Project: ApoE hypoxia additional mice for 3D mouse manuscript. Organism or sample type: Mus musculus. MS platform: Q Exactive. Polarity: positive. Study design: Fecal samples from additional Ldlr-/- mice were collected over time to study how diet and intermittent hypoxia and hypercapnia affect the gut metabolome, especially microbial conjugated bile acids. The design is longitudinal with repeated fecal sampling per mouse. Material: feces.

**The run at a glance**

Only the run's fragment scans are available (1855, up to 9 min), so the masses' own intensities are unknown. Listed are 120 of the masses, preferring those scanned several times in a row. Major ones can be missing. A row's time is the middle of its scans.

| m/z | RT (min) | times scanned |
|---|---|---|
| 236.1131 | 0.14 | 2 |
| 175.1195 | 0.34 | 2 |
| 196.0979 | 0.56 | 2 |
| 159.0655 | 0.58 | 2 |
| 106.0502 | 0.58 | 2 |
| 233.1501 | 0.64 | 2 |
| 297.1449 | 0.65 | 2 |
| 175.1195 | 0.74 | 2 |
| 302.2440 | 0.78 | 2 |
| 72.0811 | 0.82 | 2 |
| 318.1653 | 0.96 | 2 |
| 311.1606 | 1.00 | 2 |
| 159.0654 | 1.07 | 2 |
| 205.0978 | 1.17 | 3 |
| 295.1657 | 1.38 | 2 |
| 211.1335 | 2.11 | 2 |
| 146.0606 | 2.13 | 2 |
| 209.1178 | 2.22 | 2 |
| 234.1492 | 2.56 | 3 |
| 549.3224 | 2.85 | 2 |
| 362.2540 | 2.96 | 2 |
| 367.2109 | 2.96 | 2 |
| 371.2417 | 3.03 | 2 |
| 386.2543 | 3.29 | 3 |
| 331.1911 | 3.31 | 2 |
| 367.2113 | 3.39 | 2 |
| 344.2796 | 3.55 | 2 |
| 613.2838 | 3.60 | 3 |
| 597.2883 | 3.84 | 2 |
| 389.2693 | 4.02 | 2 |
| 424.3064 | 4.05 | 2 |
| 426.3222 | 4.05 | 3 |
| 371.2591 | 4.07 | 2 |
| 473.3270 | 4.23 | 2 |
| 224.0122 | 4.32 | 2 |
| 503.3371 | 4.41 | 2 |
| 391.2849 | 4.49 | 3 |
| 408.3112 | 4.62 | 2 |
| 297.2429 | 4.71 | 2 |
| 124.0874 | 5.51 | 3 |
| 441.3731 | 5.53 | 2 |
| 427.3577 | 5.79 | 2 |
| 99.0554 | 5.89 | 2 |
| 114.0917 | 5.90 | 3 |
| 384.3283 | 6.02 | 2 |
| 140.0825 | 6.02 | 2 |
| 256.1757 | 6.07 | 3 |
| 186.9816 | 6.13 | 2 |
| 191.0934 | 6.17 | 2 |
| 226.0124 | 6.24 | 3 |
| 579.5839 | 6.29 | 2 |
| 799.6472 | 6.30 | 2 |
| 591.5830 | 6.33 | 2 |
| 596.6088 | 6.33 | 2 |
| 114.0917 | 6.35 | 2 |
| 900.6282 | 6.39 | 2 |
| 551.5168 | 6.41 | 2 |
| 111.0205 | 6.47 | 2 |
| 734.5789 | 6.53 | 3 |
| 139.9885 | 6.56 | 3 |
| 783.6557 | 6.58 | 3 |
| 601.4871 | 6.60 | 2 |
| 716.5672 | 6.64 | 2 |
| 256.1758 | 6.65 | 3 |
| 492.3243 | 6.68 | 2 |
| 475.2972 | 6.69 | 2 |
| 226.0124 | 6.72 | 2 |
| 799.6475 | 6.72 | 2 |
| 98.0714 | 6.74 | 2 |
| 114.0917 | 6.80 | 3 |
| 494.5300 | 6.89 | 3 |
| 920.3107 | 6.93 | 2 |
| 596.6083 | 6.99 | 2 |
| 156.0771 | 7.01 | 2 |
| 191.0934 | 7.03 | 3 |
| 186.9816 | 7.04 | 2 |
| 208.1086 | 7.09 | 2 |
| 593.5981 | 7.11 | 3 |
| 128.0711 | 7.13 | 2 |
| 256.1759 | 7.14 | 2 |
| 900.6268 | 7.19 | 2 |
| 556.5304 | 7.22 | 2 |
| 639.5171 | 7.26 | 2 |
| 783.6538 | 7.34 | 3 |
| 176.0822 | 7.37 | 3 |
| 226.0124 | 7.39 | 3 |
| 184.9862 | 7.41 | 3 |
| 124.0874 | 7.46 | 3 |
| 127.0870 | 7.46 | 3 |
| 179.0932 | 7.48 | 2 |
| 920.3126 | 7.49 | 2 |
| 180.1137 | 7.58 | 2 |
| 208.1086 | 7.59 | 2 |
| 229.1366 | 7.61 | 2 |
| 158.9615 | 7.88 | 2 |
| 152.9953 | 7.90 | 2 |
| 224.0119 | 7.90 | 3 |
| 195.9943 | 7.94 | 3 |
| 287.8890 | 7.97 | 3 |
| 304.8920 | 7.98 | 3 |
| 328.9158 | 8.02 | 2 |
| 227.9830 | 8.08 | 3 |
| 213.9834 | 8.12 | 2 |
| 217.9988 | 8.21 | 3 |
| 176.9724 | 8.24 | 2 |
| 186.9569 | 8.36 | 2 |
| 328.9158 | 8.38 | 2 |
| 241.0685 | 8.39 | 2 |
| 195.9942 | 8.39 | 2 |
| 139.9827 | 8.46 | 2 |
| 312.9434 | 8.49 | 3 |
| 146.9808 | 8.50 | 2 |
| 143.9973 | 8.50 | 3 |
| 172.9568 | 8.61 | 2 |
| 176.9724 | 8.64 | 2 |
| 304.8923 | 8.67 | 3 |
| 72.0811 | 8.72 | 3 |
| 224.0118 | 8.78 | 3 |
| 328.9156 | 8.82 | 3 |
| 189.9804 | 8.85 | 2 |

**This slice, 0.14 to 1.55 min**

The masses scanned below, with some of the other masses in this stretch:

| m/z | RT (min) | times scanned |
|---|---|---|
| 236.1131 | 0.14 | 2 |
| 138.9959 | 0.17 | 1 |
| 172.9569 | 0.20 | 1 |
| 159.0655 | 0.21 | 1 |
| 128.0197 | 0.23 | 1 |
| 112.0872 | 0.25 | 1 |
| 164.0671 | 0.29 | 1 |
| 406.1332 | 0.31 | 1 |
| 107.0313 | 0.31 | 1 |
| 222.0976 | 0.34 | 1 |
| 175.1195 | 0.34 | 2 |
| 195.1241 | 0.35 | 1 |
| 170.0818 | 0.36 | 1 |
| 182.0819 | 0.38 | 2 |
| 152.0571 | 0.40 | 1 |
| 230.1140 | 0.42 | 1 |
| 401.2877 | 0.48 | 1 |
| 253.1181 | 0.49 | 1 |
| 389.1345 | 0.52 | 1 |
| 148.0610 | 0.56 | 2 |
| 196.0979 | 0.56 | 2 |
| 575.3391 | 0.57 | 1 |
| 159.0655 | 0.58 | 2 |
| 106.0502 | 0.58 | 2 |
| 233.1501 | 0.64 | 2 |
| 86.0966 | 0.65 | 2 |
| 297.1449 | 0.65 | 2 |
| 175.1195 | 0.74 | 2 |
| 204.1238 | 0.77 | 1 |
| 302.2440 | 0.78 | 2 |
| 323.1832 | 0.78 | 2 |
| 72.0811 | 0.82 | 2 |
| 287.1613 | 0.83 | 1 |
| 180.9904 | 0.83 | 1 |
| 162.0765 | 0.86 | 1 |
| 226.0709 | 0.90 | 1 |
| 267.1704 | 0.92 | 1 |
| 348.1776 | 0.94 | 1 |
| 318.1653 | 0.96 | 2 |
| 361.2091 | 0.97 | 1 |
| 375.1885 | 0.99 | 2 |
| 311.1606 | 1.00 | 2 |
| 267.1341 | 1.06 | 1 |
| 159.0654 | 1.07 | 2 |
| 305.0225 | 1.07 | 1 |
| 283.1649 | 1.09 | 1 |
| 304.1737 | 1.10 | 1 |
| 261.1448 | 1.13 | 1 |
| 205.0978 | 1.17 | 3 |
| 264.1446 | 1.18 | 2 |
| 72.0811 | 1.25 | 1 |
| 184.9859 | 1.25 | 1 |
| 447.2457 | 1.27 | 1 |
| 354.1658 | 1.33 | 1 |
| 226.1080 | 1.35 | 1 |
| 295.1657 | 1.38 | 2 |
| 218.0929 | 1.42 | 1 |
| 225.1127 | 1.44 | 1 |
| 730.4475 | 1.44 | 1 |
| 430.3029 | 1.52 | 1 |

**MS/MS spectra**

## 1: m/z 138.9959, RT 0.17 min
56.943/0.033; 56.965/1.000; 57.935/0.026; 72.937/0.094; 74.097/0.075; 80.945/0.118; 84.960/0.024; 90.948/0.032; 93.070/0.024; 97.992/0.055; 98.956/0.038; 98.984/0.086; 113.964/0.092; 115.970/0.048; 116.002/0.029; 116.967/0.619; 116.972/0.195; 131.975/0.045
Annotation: Reads as inorganic or metal-containing ion.

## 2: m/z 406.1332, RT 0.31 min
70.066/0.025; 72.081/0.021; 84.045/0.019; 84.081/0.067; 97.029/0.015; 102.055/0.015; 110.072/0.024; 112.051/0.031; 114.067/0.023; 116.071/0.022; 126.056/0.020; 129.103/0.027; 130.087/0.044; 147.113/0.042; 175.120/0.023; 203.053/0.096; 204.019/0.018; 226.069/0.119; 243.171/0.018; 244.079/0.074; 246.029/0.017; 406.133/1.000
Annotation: Ion C14H25NNaO11+, likely [M+Na]+ of C14H25NO11; structure open.
Annotated peaks:
  m/z 70.066 C4H8N+
  m/z 72.081 C4H10N+
  m/z 84.045 C4H6NO+
  m/z 84.081 C5H10N+
  m/z 97.029 C5H5O2+
  m/z 102.055 C4H8NO2+
  m/z 116.071 C5H10NO2+
  m/z 126.056 C6H8NO2+
  m/z 130.087 C6H12NO2+
  m/z 203.053 C6H12NaO6+
  m/z 226.069 C8H13NNaO5+
  m/z 244.079 C8H15NNaO6+
  m/z 406.133 C14H25NNaO11+ (precursor)
Structure candidates for C14H25NO11 [M+Na]+, most likely first:
  GlcNAcbeta1-3Galbeta, CC(=O)NC1C(OC2C(O)C(O)OC(CO)C2O)OC(CO)C(O)C1O 0.18
  beta-GalNAc-(1->4)-Gal, CC(=O)NC1C(OC2C(CO)OC(O)C(O)C2O)OC(CO)C(O)C1O 0.06
  Glycan Lacto-N-biose, CC(=O)NC1C(O)OC(CO)C(O)C1OC1OC(CO)C(O)C(O)C1O 0.04
  1D-myo-inositol 2-acetamido-2-deoxy-glucopyranoside, CC(=O)NC1C(OC2C(O)C(O)C(O)C(O)C2O)OC(CO)C(O)C1O 0.03
  CC(=O)NC1C(CO)OC(O)C(O)C1OC1OC(CO)C(O)C(O)C1O 0.03
  something else 0.66

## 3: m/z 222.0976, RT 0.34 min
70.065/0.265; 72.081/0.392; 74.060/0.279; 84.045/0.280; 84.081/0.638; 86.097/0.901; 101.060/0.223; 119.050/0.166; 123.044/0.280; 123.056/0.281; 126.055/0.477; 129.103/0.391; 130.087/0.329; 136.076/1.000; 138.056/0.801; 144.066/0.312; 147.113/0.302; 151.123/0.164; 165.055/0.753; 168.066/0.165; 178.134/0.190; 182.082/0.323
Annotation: The ion is C8H16NO6+.
Annotated peaks:
  m/z 70.065 C4H8N+
  m/z 72.081 C4H10N+
  m/z 74.060 C3H8NO+
  m/z 84.045 C4H6NO+
  m/z 84.081 C5H10N+
  m/z 86.097 C5H12N+
  m/z 101.060 C5H9O2+
  m/z 123.044 C7H7O2+
  m/z 126.055 C6H8NO2+
  m/z 130.087 C6H12NO2+ (C2H4O4 lost)
  m/z 138.056 C7H8NO2+
  m/z 144.066 C6H10NO3+ (C2H6O3 lost)
  m/z 168.066 C8H10NO3+ (3 H2O lost)

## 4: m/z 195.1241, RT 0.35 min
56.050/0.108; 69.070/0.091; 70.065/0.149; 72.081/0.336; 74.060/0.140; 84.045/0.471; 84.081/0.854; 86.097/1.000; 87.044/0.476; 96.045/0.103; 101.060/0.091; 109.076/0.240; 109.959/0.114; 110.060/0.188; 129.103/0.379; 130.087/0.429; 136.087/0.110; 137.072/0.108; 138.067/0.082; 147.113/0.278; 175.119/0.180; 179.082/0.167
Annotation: Small ions: 138.067 C6H8N3O+, 137.072 C7H9N2O+, 136.087 C7H10N3+, 130.087 C6H12NO2+, 110.060 C6H8NO+, 109.076 C6H9N2+, 96.045 C5H6NO+, 86.097 C5H12N+, 84.081 C5H10N+, 84.045 C4H6NO+, 74.060 C3H8NO+, 72.081 C4H10N+, 70.065 C4H8N+, 56.050 C3H6N+.

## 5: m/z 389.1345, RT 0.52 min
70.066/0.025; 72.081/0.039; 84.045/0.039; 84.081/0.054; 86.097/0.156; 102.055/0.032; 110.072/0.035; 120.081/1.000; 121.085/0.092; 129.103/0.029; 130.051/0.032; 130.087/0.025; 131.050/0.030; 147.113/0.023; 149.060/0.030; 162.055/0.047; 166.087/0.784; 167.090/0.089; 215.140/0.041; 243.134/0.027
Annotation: Small ions: 120.081 C8H10N+, 86.097 C5H12N+, 84.081 C5H10N+.

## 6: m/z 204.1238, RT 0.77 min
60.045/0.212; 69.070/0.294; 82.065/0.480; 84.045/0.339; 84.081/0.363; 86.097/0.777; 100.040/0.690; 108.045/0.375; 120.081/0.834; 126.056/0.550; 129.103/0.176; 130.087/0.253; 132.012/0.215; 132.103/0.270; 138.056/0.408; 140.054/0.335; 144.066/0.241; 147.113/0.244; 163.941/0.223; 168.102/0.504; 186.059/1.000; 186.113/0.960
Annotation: The ion is C9H18NO4+.
Annotated peaks:
  m/z 60.045 C2H6NO+
  m/z 69.070 C5H9+
  m/z 82.065 C5H8N+
  m/z 84.045 C4H6NO+
  m/z 84.081 C5H10N+
  m/z 86.097 C5H12N+
  m/z 100.040 C4H6NO2+
  m/z 108.045 C6H6NO+
  m/z 120.081 C8H10N+
  m/z 126.056 C6H8NO2+
  m/z 130.087 C6H12NO2+ (C3H6O2 lost)
  m/z 132.103 C6H14NO2+ (C3H4O2 lost)
  m/z 138.056 C7H8NO2+
  m/z 144.066 C6H10NO3+ (C3H8O lost)
  m/z 168.102 C9H14NO2+ (2 H2O lost)
  m/z 186.113 C9H16NO3+ (H2O lost)

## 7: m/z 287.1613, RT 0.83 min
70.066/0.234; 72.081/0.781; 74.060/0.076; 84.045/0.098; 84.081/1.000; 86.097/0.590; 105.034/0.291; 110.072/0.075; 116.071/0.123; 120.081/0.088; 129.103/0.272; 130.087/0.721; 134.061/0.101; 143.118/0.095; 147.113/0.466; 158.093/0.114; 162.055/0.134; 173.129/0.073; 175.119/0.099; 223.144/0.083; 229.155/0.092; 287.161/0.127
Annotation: Ion C13H23N2O5+, likely [M+H]+ of C13H22N2O5; structure open.
Annotated peaks:
  m/z 70.066 C4H8N+
  m/z 72.081 C4H10N+
  m/z 74.060 C3H8NO+
  m/z 84.045 C4H6NO+
  m/z 84.081 C5H10N+
  m/z 86.097 C5H12N+
  m/z 105.034 C7H5O+
  m/z 116.071 C5H10NO2+
  m/z 120.081 C8H10N+
  m/z 129.103 C6H13N2O+
  m/z 130.087 C6H12NO2+
  m/z 134.061 C8H8NO+
  m/z 143.118 C7H15N2O+
  m/z 147.113 C6H15N2O2+
  m/z 173.129 C8H17N2O2+
  m/z 223.144 C12H19N2O2+ (CH2O2 + H2O lost)
  m/z 229.155 C11H21N2O3+ (C2H2O2 lost)
  m/z 287.161 C13H23N2O5+ (precursor)

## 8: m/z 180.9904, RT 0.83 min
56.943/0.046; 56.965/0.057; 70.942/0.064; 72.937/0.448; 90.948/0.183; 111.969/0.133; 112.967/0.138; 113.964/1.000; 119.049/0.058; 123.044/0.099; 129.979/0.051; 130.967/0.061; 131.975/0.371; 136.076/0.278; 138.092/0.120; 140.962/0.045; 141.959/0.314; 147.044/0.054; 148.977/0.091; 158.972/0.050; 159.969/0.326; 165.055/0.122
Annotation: Reads as inorganic or metal-containing ion.

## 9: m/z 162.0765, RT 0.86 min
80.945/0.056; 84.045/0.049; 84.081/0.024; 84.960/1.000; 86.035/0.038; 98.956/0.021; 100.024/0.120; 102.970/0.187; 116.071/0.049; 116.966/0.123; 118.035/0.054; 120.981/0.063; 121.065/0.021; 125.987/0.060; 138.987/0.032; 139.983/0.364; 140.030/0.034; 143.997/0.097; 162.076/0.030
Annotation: Best ion formula, uncertain: C6H12NO4+. Some main peaks are unassigned, so the spectrum may be mixed.

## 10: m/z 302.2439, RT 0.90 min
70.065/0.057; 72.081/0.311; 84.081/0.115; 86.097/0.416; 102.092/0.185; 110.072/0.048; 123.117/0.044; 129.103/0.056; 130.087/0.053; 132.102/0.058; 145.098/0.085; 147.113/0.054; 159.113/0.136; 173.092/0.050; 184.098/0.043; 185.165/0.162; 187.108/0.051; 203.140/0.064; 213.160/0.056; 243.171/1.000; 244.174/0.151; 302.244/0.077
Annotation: Ranked ion formulas (unconfirmed): C15H32N3O3+, score 0.41. Precursor loses C3H9N to 243.171. Small ions: 159.113 C7H15N2O2+, 147.113 C6H15N2O2+, 145.098 C6H13N2O2+, 132.102 C6H14NO2+, 130.087 C6H12NO2+, 129.103 C6H13N2O+, 102.092 C5H12NO+, 86.097 C5H12N+, 84.081 C5H10N+, 72.081 C4H10N+, 70.065 C4H8N+.

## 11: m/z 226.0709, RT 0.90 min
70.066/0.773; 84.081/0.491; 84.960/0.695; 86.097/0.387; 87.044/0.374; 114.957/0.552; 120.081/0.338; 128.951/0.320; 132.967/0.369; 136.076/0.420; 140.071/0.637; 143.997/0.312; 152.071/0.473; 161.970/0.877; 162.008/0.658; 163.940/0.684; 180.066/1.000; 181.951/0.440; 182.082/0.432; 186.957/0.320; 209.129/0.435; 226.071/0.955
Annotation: Best ion formula, uncertain: C10H12NO5+.

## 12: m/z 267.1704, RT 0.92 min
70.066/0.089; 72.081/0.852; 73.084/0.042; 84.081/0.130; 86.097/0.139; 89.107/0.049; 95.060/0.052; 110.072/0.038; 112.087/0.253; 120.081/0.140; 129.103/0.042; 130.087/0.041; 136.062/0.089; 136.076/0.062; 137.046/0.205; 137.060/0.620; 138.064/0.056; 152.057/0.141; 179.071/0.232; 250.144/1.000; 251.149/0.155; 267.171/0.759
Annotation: Tentatively COc1cc(CCC(=O)NCCCCN)ccc1O (C14H22N2O3, [M+H]+). Class: Phenols.
Annotated peaks:
  m/z 70.066 C4H8N+
  m/z 72.081 C4H10N+
  m/z 84.081 C5H10N+
  m/z 86.097 C5H12N+
  m/z 89.107 C4H13N2+
  m/z 95.060 C5H7N2+
  m/z 120.081 C8H10N+
  m/z 129.103 C6H13N2O+
  m/z 130.087 C6H12NO2+
  m/z 136.076 C8H10NO+
  m/z 137.060 C8H9O2+
  m/z 179.071 C10H11O3+ (C4H12N2 lost)
  m/z 250.144 C14H20NO3+ (NH3 lost)
  m/z 267.171 C14H23N2O3+ (precursor)
Structure candidates for C14H22N2O3 [M+H]+, most likely first:
  COc1cc(CCC(=O)NCCCCN)ccc1O 0.59
  COc1ccc(CCC(=O)NCCCCN)cc1O (in silico) 0.04
  something else 0.37

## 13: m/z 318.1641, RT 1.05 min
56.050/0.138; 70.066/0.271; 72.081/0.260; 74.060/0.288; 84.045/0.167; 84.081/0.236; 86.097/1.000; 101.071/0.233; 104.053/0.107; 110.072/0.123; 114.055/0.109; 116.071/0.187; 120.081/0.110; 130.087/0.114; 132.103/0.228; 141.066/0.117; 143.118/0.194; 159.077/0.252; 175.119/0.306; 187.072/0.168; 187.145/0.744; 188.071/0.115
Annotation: Small ions: 143.118 C7H15N2O+, 132.103 C6H14NO2+, 130.087 C6H12NO2+, 120.081 C8H10N+, 116.071 C5H10NO2+, 114.055 C5H8NO2+, 110.072 C5H8N3+, 101.071 C4H9N2O+, 86.097 C5H12N+, 84.081 C5H10N+, 84.045 C4H6NO+, 74.060 C3H8NO+, 72.081 C4H10N+, 70.066 C4H8N+, 56.050 C3H6N+.

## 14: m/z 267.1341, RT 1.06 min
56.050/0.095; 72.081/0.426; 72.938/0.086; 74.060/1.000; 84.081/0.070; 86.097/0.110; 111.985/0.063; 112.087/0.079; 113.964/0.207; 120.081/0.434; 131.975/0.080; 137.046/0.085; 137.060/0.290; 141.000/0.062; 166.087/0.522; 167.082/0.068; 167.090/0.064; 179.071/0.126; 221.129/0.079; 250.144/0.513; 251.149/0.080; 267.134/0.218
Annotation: Likely H-Thr-Phe-OH, CC(O)C(N)C(=O)NC(Cc1ccccc1)C(=O)O or a close isomer (C13H18N2O4, [M+H]+). Class: Carboxylic acids and derivatives.
Annotated peaks:
  m/z 56.050 C3H6N+
  m/z 72.081 C4H10N+
  m/z 74.060 C3H8NO+
  m/z 84.081 C5H10N+
  m/z 86.097 C5H12N+
  m/z 120.081 C8H10N+
  m/z 137.060 C8H9O2+
  m/z 166.087 C9H12NO2+
  m/z 167.082 C8H11N2O2+
  m/z 179.071 C10H11O3+ (C3H8N2O lost)
  m/z 221.129 C12H17N2O2+ (CH2O2 lost)
  m/z 267.134 C13H19N2O4+ (precursor)

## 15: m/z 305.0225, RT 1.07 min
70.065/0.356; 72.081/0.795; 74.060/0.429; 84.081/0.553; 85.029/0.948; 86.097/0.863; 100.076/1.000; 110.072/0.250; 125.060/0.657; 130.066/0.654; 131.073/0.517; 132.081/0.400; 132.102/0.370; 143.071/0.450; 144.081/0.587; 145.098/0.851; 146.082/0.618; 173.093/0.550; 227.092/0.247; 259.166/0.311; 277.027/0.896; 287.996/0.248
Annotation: Precursor loses NH3 to 287.996, CO to 277.027. Small ions: 130.066 C9H8N+, 100.076 C5H10NO+, 86.097 C5H12N+, 85.029 C4H5O2+, 84.081 C5H10N+, 74.060 C3H8NO+, 72.081 C4H10N+, 70.065 C4H8N+.

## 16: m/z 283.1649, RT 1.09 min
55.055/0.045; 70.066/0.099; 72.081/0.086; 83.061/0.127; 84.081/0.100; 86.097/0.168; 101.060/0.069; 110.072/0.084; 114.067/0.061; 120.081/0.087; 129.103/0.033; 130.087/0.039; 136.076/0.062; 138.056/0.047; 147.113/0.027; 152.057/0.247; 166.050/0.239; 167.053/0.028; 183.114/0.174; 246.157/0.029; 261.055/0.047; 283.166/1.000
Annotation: Best ion formula, uncertain: C14H23N2O4+.
Annotated peaks:
  m/z 55.055 C4H7+
  m/z 70.066 C4H8N+
  m/z 72.081 C4H10N+
  m/z 83.061 C4H7N2+
  m/z 84.081 C5H10N+
  m/z 86.097 C5H12N+
  m/z 101.060 C5H9O2+
  m/z 120.081 C8H10N+
  m/z 129.103 C6H13N2O+
  m/z 130.087 C6H12NO2+
  m/z 136.076 C8H10NO+
  m/z 138.056 C7H8NO2+
  m/z 147.113 C6H15N2O2+
  m/z 166.050 C8H8NO3+
  m/z 183.114 C9H15N2O2+
  m/z 283.166 C14H23N2O4+ (precursor)

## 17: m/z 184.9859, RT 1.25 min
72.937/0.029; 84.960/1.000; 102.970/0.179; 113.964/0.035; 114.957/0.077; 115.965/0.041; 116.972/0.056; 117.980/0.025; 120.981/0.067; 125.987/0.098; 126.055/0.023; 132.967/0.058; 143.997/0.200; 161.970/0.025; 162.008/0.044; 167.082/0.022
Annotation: Reads as inorganic or metal-containing ion.

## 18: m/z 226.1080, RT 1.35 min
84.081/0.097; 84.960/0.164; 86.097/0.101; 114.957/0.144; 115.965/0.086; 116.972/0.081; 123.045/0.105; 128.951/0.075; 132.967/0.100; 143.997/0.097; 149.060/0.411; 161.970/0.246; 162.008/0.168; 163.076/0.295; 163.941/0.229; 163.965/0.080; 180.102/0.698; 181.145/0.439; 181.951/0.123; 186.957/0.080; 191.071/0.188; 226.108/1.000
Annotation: Best ion formula, uncertain: C11H16NO4+. This spectrum alone may not be enough to confirm it.

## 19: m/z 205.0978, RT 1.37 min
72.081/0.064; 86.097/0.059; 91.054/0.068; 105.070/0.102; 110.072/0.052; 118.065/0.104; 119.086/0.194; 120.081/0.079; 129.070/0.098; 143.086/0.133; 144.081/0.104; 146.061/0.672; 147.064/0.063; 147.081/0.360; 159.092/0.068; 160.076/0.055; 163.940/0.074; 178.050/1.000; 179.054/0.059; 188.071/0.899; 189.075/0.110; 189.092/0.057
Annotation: Likely Tryptophan, NC(Cc1c[nH]c2ccccc12)C(=O)O (C11H12N2O2, [M+H]+).
Annotated peaks:
  m/z 91.054 C7H7+
  m/z 105.070 C8H9+
  m/z 118.065 C8H8N+ (*c1c[nH]c2ccccc12)
  m/z 119.086 C9H11+ (C2H2N2O2 lost)
  m/z 120.081 C8H10N+ (C3H3NO2 lost)
  m/z 129.070 C10H9+ (CH4N2O2 lost)
  m/z 144.081 C10H10N+ (CH3NO2 lost)
  m/z 146.061 C9H8NO+ (C2H5NO lost)
  m/z 147.081 C10H11O+ (CH2N2O lost)
  m/z 159.092 C10H11N2+ tryptophan immonium
  m/z 160.076 C10H10NO+ (CH3NO lost)
  m/z 188.071 C11H10NO2+ (NH3 lost)
Structure candidates for C11H12N2O2 [M+H]+, most likely first:
  Tryptophan, NC(Cc1c[nH]c2ccccc12)C(=O)O 0.84
  something else 0.16

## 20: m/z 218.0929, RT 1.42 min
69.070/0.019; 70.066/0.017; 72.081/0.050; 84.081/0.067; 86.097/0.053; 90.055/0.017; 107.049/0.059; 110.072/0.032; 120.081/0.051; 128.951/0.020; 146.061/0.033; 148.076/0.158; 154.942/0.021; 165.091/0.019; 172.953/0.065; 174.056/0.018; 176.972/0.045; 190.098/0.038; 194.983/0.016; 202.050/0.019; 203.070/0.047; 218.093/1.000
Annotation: Best ion formula, uncertain: C11H12N3O2+. This spectrum alone may not be enough to confirm it.
Annotated peaks:
  m/z 69.070 C5H9+
  m/z 70.066 C4H8N+
  m/z 90.055 C3H8NO2+
  m/z 107.049 C7H7O+
  m/z 110.072 C5H8N3+
  m/z 120.081 C8H10N+ (C3H2N2O2 lost)
  m/z 146.061 C9H8NO+ (C2H4N2O lost)
  m/z 148.076 C9H10NO+ (C2H2N2O lost)
  m/z 174.056 C10H8NO2+ (CH4N2 lost)
  m/z 190.098 C10H12N3O+ (CO lost)
  m/z 203.070 C10H9N3O2+•
  m/z 218.093 C11H12N3O2+ (precursor)
Structure candidates for C11H11N3O2 [M+H]+, most likely first:
  CN1C(=N)NC(=O)C1=Cc1ccc(O)cc1 0.45
  something else 0.55

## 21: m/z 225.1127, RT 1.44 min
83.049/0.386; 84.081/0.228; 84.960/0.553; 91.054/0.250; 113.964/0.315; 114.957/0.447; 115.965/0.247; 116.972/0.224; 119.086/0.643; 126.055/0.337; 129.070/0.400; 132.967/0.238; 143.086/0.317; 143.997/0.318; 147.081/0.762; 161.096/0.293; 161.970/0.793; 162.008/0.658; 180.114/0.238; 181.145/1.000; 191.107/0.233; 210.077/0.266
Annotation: Precursor loses CH2O2 + H2O to 161.096. Small ions: 119.086 C9H11+, 91.054 C7H7+, 84.081 C5H10N+, 83.049 C5H7O+.

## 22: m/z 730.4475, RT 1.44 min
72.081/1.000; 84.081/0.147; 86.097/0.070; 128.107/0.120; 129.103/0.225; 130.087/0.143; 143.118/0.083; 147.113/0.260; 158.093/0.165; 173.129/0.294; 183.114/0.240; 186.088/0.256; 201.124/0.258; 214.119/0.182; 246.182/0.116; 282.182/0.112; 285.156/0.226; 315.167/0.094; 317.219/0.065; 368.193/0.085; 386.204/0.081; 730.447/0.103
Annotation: Small ions: 173.129 C8H17N2O2+, 158.093 C6H12N3O2+, 147.113 C6H15N2O2+, 143.118 C7H15N2O+, 130.087 C6H12NO2+, 129.103 C6H13N2O+, 128.107 C7H14NO+, 86.097 C5H12N+, 84.081 C5H10N+, 72.081 C4H10N+.

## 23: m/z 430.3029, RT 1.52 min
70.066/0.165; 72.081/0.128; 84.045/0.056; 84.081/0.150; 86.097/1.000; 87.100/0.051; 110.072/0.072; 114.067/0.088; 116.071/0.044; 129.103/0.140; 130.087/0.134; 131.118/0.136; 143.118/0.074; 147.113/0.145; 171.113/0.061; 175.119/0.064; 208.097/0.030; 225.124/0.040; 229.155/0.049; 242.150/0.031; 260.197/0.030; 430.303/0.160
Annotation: Tentatively CCC(C)C(N)C(=O)NC(C(=O)NC(C)C(=O)NC(CCCCN)C(=O)O)C(C)C or a related isomer (C20H39N5O5, [M+H]+).
Annotated peaks:
  m/z 70.066 C4H8N+
  m/z 72.081 C4H10N+
  m/z 84.045 C4H6NO+
  m/z 84.081 C5H10N+
  m/z 86.097 C5H12N+
  m/z 110.072 C5H8N3+
  m/z 114.067 C4H8N3O+
  m/z 116.071 C5H10NO2+
  m/z 129.103 C6H13N2O+
  m/z 130.087 C6H12NO2+
  m/z 131.118 C6H15N2O+
  m/z 143.118 C7H15N2O+
  m/z 147.113 C6H15N2O2+
  m/z 171.113 C8H15N2O2+
  m/z 175.119 C6H15N4O2+
  m/z 229.155 C11H21N2O3+
  m/z 430.303 C20H40N5O5+ (precursor)

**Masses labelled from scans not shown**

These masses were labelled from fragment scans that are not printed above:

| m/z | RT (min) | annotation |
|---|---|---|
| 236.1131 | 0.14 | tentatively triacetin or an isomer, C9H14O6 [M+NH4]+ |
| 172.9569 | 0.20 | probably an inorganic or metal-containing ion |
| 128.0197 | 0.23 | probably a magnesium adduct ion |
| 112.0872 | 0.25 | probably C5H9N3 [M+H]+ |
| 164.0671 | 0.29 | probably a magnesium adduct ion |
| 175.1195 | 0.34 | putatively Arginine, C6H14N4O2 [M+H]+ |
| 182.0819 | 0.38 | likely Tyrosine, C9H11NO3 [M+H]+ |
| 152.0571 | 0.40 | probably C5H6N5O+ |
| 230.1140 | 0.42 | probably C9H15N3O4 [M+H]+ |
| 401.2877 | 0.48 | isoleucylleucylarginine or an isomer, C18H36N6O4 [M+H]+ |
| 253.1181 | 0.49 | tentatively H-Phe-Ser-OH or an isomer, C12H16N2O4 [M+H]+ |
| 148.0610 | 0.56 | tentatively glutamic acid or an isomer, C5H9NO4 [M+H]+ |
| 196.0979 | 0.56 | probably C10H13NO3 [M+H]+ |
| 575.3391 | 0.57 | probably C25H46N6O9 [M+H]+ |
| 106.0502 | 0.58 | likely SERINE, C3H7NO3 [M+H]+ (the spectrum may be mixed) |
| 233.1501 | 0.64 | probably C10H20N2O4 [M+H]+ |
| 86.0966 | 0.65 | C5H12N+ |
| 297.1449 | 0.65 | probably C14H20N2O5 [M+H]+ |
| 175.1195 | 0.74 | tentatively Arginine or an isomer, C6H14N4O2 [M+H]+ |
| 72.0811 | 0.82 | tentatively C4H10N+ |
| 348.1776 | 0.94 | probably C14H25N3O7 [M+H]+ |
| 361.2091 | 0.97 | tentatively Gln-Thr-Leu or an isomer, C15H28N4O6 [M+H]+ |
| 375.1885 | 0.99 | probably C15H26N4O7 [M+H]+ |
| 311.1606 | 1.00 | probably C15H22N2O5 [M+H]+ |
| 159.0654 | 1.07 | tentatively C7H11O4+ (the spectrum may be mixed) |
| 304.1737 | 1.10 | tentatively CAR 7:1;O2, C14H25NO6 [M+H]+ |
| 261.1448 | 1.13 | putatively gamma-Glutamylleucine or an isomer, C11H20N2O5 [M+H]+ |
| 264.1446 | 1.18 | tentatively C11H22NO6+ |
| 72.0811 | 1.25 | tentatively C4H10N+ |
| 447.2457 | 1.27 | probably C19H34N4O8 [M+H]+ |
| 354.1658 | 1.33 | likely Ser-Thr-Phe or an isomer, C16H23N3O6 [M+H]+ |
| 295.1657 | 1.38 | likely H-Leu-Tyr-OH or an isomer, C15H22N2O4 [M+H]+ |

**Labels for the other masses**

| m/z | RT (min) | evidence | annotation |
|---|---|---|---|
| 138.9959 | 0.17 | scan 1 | probably an inorganic or metal-containing ion |
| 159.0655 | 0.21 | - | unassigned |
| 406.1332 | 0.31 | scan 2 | probably C14H25NO11 [M+Na]+ |
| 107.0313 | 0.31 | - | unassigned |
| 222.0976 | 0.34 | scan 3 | C8H16NO6+ |
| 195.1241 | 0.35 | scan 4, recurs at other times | unassigned (perhaps background, or a peak's tail) |
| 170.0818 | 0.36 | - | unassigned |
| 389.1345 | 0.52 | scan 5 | unassigned |
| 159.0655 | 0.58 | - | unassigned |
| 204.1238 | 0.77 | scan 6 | C9H18NO4+ |
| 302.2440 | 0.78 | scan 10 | unassigned |
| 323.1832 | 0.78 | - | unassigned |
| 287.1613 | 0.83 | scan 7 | probably C13H22N2O5 [M+H]+ |
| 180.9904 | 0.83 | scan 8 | probably an inorganic or metal-containing ion |
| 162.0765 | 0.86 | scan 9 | tentatively C6H12NO4+ (the spectrum may be mixed) |
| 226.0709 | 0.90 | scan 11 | tentatively C10H12NO5+ |
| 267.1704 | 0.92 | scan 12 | tentatively COc1cc(CCC(=O)NCCCCN)ccc1O, C14H22N2O3 [M+H]+ |
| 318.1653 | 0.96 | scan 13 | unassigned |
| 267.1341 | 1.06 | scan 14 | likely H-Thr-Phe-OH or an isomer, C13H18N2O4 [M+H]+ |
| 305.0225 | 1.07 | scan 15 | unassigned |
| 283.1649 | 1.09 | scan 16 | tentatively C14H23N2O4+ |
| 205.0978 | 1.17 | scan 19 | likely Tryptophan, C11H12N2O2 [M+H]+ |
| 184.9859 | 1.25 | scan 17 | probably an inorganic or metal-containing ion |
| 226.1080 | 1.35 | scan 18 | tentatively C11H16NO4+ |
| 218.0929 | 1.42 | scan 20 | tentatively C11H12N3O2+ |
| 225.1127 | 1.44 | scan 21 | unassigned |
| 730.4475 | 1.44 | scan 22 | unassigned |
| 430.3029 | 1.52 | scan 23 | tentatively CCC(C)C(N)C(=O)NC(C(=O)NC(C)C(=O)NC(CCCCN)C(=O)O)C(C)C or an isomer, C20H39N5O5 [M+H]+ |